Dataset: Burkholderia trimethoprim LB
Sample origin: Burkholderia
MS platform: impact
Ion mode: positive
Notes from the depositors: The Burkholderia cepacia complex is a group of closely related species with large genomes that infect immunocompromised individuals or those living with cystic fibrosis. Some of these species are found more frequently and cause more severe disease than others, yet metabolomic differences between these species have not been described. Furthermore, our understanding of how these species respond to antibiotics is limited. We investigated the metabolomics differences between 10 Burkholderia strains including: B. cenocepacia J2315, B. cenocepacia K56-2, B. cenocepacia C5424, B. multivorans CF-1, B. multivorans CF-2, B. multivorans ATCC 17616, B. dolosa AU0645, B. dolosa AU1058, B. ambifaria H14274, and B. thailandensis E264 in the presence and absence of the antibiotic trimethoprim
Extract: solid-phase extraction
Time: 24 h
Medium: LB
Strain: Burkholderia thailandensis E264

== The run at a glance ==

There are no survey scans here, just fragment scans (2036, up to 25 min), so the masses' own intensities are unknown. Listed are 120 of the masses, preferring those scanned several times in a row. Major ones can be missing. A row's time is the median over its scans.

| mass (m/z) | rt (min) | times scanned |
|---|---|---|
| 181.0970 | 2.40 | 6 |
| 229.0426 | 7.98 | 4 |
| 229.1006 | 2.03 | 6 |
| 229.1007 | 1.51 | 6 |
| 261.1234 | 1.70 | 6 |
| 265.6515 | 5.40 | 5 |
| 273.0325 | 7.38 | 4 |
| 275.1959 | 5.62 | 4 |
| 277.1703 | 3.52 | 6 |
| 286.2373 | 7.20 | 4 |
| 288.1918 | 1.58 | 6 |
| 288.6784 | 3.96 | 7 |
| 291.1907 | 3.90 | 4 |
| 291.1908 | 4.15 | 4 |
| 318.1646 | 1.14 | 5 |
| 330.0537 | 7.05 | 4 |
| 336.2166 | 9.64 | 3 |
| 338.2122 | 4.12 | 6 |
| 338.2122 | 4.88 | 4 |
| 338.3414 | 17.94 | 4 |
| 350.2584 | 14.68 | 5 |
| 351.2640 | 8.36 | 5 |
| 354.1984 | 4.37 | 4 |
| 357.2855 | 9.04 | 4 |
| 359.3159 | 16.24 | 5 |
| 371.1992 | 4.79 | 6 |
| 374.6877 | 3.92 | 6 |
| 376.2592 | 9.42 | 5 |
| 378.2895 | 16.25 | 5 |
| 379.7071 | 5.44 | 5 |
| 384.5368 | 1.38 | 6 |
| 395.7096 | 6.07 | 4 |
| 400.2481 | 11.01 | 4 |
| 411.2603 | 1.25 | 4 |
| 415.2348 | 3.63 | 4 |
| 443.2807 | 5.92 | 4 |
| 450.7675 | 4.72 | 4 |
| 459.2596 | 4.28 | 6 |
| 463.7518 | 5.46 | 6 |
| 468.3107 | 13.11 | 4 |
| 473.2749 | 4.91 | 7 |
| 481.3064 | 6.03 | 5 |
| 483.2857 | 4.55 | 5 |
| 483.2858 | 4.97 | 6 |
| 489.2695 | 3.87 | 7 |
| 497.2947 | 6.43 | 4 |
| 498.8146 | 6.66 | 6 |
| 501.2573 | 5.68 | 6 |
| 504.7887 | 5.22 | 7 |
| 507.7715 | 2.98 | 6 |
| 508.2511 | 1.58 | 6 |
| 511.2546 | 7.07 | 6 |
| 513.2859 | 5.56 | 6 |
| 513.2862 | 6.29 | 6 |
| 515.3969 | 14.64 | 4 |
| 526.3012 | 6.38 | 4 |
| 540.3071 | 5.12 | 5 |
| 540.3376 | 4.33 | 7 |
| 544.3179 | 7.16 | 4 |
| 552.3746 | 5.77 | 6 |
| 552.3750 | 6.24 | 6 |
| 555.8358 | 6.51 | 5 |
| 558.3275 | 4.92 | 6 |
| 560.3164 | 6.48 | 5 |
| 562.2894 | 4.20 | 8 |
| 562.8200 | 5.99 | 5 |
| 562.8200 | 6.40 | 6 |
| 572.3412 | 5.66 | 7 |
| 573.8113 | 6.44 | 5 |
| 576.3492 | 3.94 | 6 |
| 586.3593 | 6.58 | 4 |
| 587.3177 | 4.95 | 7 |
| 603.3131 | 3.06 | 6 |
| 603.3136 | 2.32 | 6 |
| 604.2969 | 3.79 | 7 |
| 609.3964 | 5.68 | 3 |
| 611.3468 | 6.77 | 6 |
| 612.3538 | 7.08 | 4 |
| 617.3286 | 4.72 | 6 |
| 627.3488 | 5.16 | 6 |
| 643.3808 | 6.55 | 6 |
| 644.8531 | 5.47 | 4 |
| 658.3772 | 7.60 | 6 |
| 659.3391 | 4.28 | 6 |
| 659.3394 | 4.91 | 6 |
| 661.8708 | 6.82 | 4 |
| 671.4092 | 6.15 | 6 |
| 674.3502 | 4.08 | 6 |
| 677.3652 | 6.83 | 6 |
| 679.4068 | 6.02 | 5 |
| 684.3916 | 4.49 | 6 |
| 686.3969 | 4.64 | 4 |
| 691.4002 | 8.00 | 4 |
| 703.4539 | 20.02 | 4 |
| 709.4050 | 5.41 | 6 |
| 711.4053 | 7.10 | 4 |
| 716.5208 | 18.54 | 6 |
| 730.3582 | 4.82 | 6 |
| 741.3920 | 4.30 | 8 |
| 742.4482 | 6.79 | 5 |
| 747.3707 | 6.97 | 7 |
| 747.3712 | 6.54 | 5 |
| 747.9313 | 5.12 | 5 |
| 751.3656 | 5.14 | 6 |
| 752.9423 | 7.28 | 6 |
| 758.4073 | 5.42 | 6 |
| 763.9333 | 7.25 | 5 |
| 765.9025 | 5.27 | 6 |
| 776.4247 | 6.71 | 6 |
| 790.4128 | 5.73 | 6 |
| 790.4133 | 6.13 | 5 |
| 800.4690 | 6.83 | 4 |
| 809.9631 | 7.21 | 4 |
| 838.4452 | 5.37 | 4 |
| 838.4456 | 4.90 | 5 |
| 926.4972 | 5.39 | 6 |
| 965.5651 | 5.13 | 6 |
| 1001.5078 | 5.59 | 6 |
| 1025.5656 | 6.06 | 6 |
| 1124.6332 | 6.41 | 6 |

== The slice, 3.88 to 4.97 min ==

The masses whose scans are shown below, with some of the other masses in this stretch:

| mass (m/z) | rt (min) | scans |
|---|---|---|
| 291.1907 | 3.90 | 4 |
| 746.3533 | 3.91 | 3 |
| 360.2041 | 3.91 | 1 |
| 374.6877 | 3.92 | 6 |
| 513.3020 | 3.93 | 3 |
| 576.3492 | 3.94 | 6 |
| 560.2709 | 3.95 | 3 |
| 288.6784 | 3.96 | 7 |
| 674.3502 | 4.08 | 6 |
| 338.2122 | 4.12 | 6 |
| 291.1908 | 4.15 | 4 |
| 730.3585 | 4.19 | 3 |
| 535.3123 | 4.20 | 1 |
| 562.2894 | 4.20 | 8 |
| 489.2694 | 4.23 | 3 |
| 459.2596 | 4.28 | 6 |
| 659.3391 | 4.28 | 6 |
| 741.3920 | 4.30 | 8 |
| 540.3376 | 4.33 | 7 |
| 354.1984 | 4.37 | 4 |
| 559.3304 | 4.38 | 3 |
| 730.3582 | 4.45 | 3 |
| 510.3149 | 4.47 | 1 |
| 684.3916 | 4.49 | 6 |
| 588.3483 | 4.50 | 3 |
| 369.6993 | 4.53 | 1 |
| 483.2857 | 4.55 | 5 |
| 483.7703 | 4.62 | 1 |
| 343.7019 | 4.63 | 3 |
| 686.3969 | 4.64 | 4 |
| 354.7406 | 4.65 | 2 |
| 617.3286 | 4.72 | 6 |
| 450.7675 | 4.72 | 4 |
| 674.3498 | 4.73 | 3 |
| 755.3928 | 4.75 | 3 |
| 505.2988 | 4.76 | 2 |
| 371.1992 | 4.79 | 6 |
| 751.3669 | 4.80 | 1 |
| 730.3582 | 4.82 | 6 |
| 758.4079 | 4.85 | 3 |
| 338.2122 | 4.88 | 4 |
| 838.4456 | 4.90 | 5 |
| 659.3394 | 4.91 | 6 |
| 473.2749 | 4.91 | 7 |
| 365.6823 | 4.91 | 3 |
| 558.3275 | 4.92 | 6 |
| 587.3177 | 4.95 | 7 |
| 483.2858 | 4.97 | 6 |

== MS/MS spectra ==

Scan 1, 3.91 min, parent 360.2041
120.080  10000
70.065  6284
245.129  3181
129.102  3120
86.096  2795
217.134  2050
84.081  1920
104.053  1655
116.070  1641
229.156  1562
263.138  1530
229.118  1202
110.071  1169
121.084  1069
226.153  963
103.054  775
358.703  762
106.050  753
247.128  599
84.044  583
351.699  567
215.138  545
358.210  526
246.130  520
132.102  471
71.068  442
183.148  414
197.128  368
Low-mass fragments fit 116.070 C5H10NO2+, 110.071 C5H8N3+, 106.050 C3H8NO3+, 103.054 C8H7+, 86.096 C5H12N+, 84.081 C5H10N+, 84.044 C4H6NO+, 70.065 C4H8N+. Ranked ion formulas (unconfirmed): C16H31N3O4P+, score 0.22. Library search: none.

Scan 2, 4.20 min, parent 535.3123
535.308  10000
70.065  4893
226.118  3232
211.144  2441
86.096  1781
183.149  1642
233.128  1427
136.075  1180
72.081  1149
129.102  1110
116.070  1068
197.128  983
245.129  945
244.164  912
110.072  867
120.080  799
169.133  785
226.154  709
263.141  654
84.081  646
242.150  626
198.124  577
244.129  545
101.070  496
Low-mass fragments fit 116.070 C5H10NO2+, 101.070 C4H9N2O+, 86.096 C5H12N+, 84.081 C5H10N+, 72.081 C4H10N+, 70.065 C4H8N+. Ranked ion formulas (unconfirmed): C27H43N4O7+, score 0.08. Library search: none.

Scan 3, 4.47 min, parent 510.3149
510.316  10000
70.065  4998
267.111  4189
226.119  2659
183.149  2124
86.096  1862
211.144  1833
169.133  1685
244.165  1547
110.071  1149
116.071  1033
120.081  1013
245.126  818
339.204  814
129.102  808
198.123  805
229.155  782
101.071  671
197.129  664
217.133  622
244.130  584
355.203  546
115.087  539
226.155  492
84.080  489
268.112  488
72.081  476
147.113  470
Low-mass fragments fit 116.071 C5H10NO2+, 115.087 C5H11N2O+, 110.071 C5H8N3+, 101.071 C4H9N2O+, 86.096 C5H12N+, 84.080 C5H10N+, 72.081 C4H10N+, 70.065 C4H8N+. No formula scored well. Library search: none.

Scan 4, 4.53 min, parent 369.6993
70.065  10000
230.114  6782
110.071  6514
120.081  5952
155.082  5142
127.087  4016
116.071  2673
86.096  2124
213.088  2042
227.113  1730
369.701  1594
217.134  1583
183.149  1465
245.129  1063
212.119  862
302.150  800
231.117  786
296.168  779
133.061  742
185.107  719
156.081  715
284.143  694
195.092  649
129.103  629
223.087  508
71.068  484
Low-mass fragments fit 156.081 C11H10N+, 155.082 C7H11N2O2+, 129.103 C6H13N2O+, 127.087 C6H11N2O+, 116.071 C5H10NO2+, 86.096 C5H12N+, 70.065 C4H8N+. No formula scored well. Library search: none.

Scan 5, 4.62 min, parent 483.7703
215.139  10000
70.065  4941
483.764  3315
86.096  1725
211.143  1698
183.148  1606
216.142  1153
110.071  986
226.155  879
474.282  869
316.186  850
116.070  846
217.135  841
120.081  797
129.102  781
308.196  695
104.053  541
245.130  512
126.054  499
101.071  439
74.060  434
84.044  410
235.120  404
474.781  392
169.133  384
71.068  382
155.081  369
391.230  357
Low-mass fragments fit 116.070 C5H10NO2+, 110.071 C5H8N3+, 86.096 C5H12N+, 70.065 C4H8N+. No formula scored well. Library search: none.

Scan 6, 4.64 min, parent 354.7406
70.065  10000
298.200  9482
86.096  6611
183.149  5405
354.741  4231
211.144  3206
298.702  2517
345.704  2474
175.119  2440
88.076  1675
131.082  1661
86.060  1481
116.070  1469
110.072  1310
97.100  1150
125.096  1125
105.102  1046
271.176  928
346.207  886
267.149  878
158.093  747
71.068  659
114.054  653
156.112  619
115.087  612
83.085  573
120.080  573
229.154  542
Low-mass fragments fit 116.070 C5H10NO2+, 115.087 C5H11N2O+, 114.054 C5H8NO2+, 105.102 C4H13N2O+, 97.100 C7H13+, 88.076 C4H10NO+, 86.096 C5H12N+, 86.060 C4H8NO+, 83.085 C6H11+, 70.065 C4H8N+. No formula scored well. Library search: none.

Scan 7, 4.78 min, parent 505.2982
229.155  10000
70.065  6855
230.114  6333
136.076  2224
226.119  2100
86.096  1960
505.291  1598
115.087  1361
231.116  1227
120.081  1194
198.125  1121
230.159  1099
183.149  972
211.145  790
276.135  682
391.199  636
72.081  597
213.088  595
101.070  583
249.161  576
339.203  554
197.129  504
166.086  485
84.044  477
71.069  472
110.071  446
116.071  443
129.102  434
[M+H]+ of C26H40N4O6; a weak lead is CCC(C)C(NC(=O)C1CCCN1C(=O)C(NC(=O)C(N)Cc1ccc(O)cc1)C(C)CC)C(=O)O or something close to it. This scan alone may not settle the call. Confidence 0.52.
Peaks:
70.065: C4H8N+
72.081: C4H10N+
84.044: C4H6NO+
86.096: C5H12N+
101.070: C4H9N2O+
110.071: C5H8N3+
115.087: C5H11N2O+
116.071: C5H10NO2+
129.102: C6H13N2O+
136.076: C8H10NO+
166.086: C9H12NO2+
197.129: C10H17N2O2+
226.119: C10H16N3O3+
230.114: C9H16N3O4+
339.203: C16H27N4O4+

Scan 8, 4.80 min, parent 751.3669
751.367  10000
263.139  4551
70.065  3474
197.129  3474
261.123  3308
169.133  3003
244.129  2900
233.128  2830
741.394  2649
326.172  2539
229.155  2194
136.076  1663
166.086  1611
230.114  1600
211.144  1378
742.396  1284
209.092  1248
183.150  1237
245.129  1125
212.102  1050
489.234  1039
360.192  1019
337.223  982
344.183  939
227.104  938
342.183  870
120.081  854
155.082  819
[M+H]+ of C38H50N6O10; a weak lead is CC(C)C(NC(=O)C1CCCN1C(=O)C(N)Cc1ccc(O)cc1)C(=O)NC(CCC(=O)O)C(=O)N1CCCC1C(=O)NC(Cc1ccccc1)C(=O)O or something close to it. This scan alone may not settle the call. Confidence 0.63.
Peaks:
70.065: C4H8N+
136.076: C8H10NO+
155.082: C7H11N2O2+
166.086: C9H12NO2+
169.133: C9H17N2O+
197.129: C10H17N2O2+
209.092: C10H13N2O3+
212.102: C9H14N3O3+
230.114: C9H16N3O4+
233.128: C13H17N2O2+
244.129: C10H18N3O4+
245.129: C14H17N2O2+
261.123: C14H17N2O3+
263.139: C14H19N2O3+
326.172: C15H24N3O5+
360.192: C19H26N3O4+
489.234: C24H33N4O7+
751.367: C38H51N6O10+ precursor

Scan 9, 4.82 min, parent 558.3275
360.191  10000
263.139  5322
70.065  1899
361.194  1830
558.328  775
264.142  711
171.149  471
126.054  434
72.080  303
[M+H]+ of C29H43N5O6; probably CC(C)C(N)C(=O)NC(C(=O)N1CCCC1C(=O)N1CCCC1C(=O)NC(Cc1ccccc1)C(=O)O)C(C)C or a near isomer. Confidence 0.79. Class: Polypeptides.
Peaks:
70.065: C4H8N+
126.054: C6H8NO2+
171.149: C9H19N2O+
263.139: C14H19N2O3+
360.191: C19H26N3O4+
558.328: C29H44N5O6+ precursor

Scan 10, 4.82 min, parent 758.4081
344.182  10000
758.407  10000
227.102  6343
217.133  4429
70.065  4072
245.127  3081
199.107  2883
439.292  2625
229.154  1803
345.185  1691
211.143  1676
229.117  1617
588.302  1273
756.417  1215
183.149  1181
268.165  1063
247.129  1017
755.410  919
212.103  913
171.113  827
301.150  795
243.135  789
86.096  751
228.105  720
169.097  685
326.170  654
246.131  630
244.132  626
Likely formula C37H55N7O10 ([M+H]+, ion C37H56N7O10+). Confidence 0.78.
Peaks:
70.065: C4H8N+
86.096: C5H12N+
169.097: C8H13N2O2+
171.113: C8H15N2O2+
199.107: C9H15N2O3+
212.103: C9H14N3O3+
217.133: C13H17N2O+
227.102: C10H15N2O4+
229.117: C10H17N2O4+
268.165: C13H22N3O3+
588.302: C29H42N5O8+
758.407: C37H56N7O10+ precursor

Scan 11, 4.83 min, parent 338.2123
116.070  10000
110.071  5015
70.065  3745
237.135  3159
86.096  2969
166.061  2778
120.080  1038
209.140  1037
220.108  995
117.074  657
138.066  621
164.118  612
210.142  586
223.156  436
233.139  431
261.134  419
Low-mass fragments fit 116.070 C5H10NO2+, 110.071 C5H8N3+, 86.096 C5H12N+, 70.065 C4H8N+. No formula scored well. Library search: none.

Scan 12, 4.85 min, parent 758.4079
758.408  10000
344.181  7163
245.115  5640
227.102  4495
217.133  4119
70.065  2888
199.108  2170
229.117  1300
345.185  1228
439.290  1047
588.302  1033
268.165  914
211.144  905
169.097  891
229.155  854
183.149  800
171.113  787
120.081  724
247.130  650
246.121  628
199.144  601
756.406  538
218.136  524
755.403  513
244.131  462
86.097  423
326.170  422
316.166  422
Likely formula C37H55N7O10 ([M+H]+, ion C37H56N7O10+). Confidence 0.70.
Peaks:
70.065: C4H8N+
86.097: C5H12N+
169.097: C8H13N2O2+
171.113: C8H15N2O2+
199.108: C9H15N2O3+
199.144: C10H19N2O2+
217.133: C13H17N2O+
227.102: C10H15N2O4+
229.117: C10H17N2O4+
244.131: C11H14N7+
245.115: C11H13N6O+
268.165: C13H22N3O3+
316.166: C17H22N3O3+
326.170: C15H24N3O5+
588.302: C29H42N5O8+
758.408: C37H56N7O10+ precursor

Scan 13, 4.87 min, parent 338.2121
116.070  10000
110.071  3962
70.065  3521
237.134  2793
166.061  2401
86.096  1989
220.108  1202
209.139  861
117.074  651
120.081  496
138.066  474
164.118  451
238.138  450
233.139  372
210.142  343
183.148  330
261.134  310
Low-mass fragments fit 116.070 C5H10NO2+, 110.071 C5H8N3+, 86.096 C5H12N+, 70.065 C4H8N+. No formula scored well. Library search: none.

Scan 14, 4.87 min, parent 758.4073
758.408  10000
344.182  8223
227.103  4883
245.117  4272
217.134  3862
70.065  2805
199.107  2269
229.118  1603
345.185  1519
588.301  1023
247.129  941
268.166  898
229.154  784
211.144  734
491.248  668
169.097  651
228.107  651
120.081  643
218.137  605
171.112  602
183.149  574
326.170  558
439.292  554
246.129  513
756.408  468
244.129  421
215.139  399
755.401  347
Likely formula C37H55N7O10 ([M+H]+, ion C37H56N7O10+). Confidence 0.70.
Peaks:
70.065: C4H8N+
169.097: C8H13N2O2+
171.112: C8H15N2O2+
199.107: C9H15N2O3+
215.139: C10H19N2O3+
217.134: C13H17N2O+
245.117: C15H17O3+
246.129: C7H16N7O3+
268.166: C13H22N3O3+
439.292: C22H39N4O5+
758.408: C37H56N7O10+ precursor

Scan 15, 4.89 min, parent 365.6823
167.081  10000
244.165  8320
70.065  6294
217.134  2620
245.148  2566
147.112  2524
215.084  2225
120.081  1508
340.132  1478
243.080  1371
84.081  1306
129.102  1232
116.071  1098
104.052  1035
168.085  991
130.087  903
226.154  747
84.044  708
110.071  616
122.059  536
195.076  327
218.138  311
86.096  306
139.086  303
Low-mass fragments fit 147.112 C6H15N2O2+, 130.087 C6H12NO2+, 116.071 C5H10NO2+, 110.071 C5H8N3+, 84.081 C5H10N+, 84.044 C4H6NO+, 70.065 C4H8N+. No formula scored well. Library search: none.

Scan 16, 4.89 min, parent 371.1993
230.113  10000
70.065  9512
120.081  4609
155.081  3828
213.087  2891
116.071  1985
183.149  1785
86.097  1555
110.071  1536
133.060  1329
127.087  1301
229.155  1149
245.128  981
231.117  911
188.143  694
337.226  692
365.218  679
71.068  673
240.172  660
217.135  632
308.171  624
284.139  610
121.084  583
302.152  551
Low-mass fragments fit 155.081 C7H11N2O2+, 116.071 C5H10NO2+, 110.071 C5H8N3+, 86.097 C5H12N+, 70.065 C4H8N+. Ranked ion formulas (unconfirmed): C18H31N2O4S+, score 0.32. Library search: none.

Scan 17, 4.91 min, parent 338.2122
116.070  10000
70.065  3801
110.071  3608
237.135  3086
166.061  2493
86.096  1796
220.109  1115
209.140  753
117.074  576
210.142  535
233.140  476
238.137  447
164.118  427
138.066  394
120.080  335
Low-mass fragments fit 116.070 C5H10NO2+, 86.096 C5H12N+, 70.065 C4H8N+. No formula scored well. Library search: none.

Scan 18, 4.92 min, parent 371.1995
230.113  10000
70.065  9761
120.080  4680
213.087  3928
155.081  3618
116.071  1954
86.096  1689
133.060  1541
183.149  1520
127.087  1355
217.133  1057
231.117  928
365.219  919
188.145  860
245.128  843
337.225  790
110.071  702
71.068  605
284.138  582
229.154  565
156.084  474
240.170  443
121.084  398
Low-mass fragments fit 127.087 C6H11N2O+, 116.071 C5H10NO2+, 110.071 C5H8N3+, 86.096 C5H12N+, 70.065 C4H8N+. Ranked ion formulas (unconfirmed): C18H31N2O4S+, score 0.29. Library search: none.

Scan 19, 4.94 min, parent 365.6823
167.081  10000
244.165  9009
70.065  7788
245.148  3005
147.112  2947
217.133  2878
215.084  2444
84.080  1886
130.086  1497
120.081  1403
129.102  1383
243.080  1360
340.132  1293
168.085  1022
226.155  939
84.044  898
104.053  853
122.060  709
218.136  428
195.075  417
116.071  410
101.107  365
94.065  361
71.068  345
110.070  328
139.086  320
Low-mass fragments fit 147.112 C6H15N2O2+, 84.080 C5H10N+, 84.044 C4H6NO+, 70.065 C4H8N+. No formula scored well. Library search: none.

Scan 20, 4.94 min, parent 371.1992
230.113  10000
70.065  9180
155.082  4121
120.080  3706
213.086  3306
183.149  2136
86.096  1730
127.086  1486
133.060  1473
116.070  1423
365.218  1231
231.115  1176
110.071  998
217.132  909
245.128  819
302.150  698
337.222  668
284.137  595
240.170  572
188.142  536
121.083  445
Low-mass fragments fit 155.082 C7H11N2O2+, 116.070 C5H10NO2+, 110.071 C5H8N3+, 86.096 C5H12N+, 70.065 C4H8N+. Ranked ion formulas (unconfirmed): C18H31N2O4S+, score 0.23. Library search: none.

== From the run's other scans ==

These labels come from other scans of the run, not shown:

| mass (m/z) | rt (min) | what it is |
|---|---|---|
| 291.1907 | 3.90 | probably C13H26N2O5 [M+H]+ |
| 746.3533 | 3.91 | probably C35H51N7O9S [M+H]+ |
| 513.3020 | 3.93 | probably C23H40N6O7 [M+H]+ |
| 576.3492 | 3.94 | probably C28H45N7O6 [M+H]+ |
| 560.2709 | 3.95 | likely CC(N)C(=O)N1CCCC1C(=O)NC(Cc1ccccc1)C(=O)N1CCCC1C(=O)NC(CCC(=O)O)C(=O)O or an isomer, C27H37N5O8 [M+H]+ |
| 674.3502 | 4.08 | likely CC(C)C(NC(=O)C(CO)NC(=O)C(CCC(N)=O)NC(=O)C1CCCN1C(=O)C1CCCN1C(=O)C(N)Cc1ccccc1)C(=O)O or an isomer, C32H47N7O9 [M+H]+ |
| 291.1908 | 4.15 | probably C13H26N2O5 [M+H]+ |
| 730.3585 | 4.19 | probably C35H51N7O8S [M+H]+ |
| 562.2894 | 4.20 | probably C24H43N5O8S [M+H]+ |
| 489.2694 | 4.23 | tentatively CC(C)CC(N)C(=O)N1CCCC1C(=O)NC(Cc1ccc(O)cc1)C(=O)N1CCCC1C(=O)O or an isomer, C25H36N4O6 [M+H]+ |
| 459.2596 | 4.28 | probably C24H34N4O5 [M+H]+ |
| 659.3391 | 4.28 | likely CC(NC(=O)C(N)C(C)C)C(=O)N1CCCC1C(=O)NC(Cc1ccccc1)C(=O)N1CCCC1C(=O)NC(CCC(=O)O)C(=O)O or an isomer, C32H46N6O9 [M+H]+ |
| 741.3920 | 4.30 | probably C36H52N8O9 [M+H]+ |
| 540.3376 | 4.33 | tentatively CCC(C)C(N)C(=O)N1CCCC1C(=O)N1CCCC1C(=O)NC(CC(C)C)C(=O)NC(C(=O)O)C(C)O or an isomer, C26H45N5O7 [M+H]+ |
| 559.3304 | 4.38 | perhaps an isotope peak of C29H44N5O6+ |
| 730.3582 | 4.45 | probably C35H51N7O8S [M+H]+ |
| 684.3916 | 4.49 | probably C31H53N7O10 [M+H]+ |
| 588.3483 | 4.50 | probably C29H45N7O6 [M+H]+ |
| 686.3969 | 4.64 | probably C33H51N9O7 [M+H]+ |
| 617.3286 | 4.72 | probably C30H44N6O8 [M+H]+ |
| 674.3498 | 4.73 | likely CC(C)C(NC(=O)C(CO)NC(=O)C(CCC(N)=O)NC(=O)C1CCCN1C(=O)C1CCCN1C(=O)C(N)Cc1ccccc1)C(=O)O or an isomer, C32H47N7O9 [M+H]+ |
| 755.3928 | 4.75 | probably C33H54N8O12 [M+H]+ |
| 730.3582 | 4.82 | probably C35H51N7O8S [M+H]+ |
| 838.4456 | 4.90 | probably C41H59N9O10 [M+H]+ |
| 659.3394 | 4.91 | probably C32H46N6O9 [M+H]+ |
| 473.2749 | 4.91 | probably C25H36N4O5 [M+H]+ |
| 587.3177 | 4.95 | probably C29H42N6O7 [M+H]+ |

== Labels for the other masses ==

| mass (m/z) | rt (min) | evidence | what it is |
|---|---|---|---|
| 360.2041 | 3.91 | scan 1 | unlabelled |
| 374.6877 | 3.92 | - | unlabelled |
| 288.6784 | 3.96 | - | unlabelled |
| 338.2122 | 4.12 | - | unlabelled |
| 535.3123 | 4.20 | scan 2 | unlabelled |
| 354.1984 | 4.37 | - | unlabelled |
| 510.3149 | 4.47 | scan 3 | unlabelled |
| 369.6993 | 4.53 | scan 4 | unlabelled |
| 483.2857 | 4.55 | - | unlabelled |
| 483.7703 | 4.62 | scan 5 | unlabelled |
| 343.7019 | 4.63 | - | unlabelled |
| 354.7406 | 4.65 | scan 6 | unlabelled |
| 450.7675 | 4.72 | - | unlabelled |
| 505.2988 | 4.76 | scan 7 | tentatively CCC(C)C(NC(=O)C1CCCN1C(=O)C(NC(=O)C(N)Cc1ccc(O)cc1)C(C)CC)C(=O)O or an isomer, C26H40N4O6 [M+H]+ |
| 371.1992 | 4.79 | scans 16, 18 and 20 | unlabelled |
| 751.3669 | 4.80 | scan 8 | tentatively CC(C)C(NC(=O)C1CCCN1C(=O)C(N)Cc1ccc(O)cc1)C(=O)NC(CCC(=O)O)C(=O)N1CCCC1C(=O)NC(Cc1ccccc1)C(=O)O or an isomer, C38H50N6O10 [M+H]+ |
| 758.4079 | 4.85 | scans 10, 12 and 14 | probably C37H55N7O10 [M+H]+ |
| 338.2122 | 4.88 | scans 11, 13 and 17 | unlabelled |
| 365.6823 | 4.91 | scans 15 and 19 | unlabelled |
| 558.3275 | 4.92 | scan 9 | likely CC(C)C(N)C(=O)NC(C(=O)N1CCCC1C(=O)N1CCCC1C(=O)NC(Cc1ccccc1)C(=O)O)C(C)C or an isomer, C29H43N5O6 [M+H]+ |
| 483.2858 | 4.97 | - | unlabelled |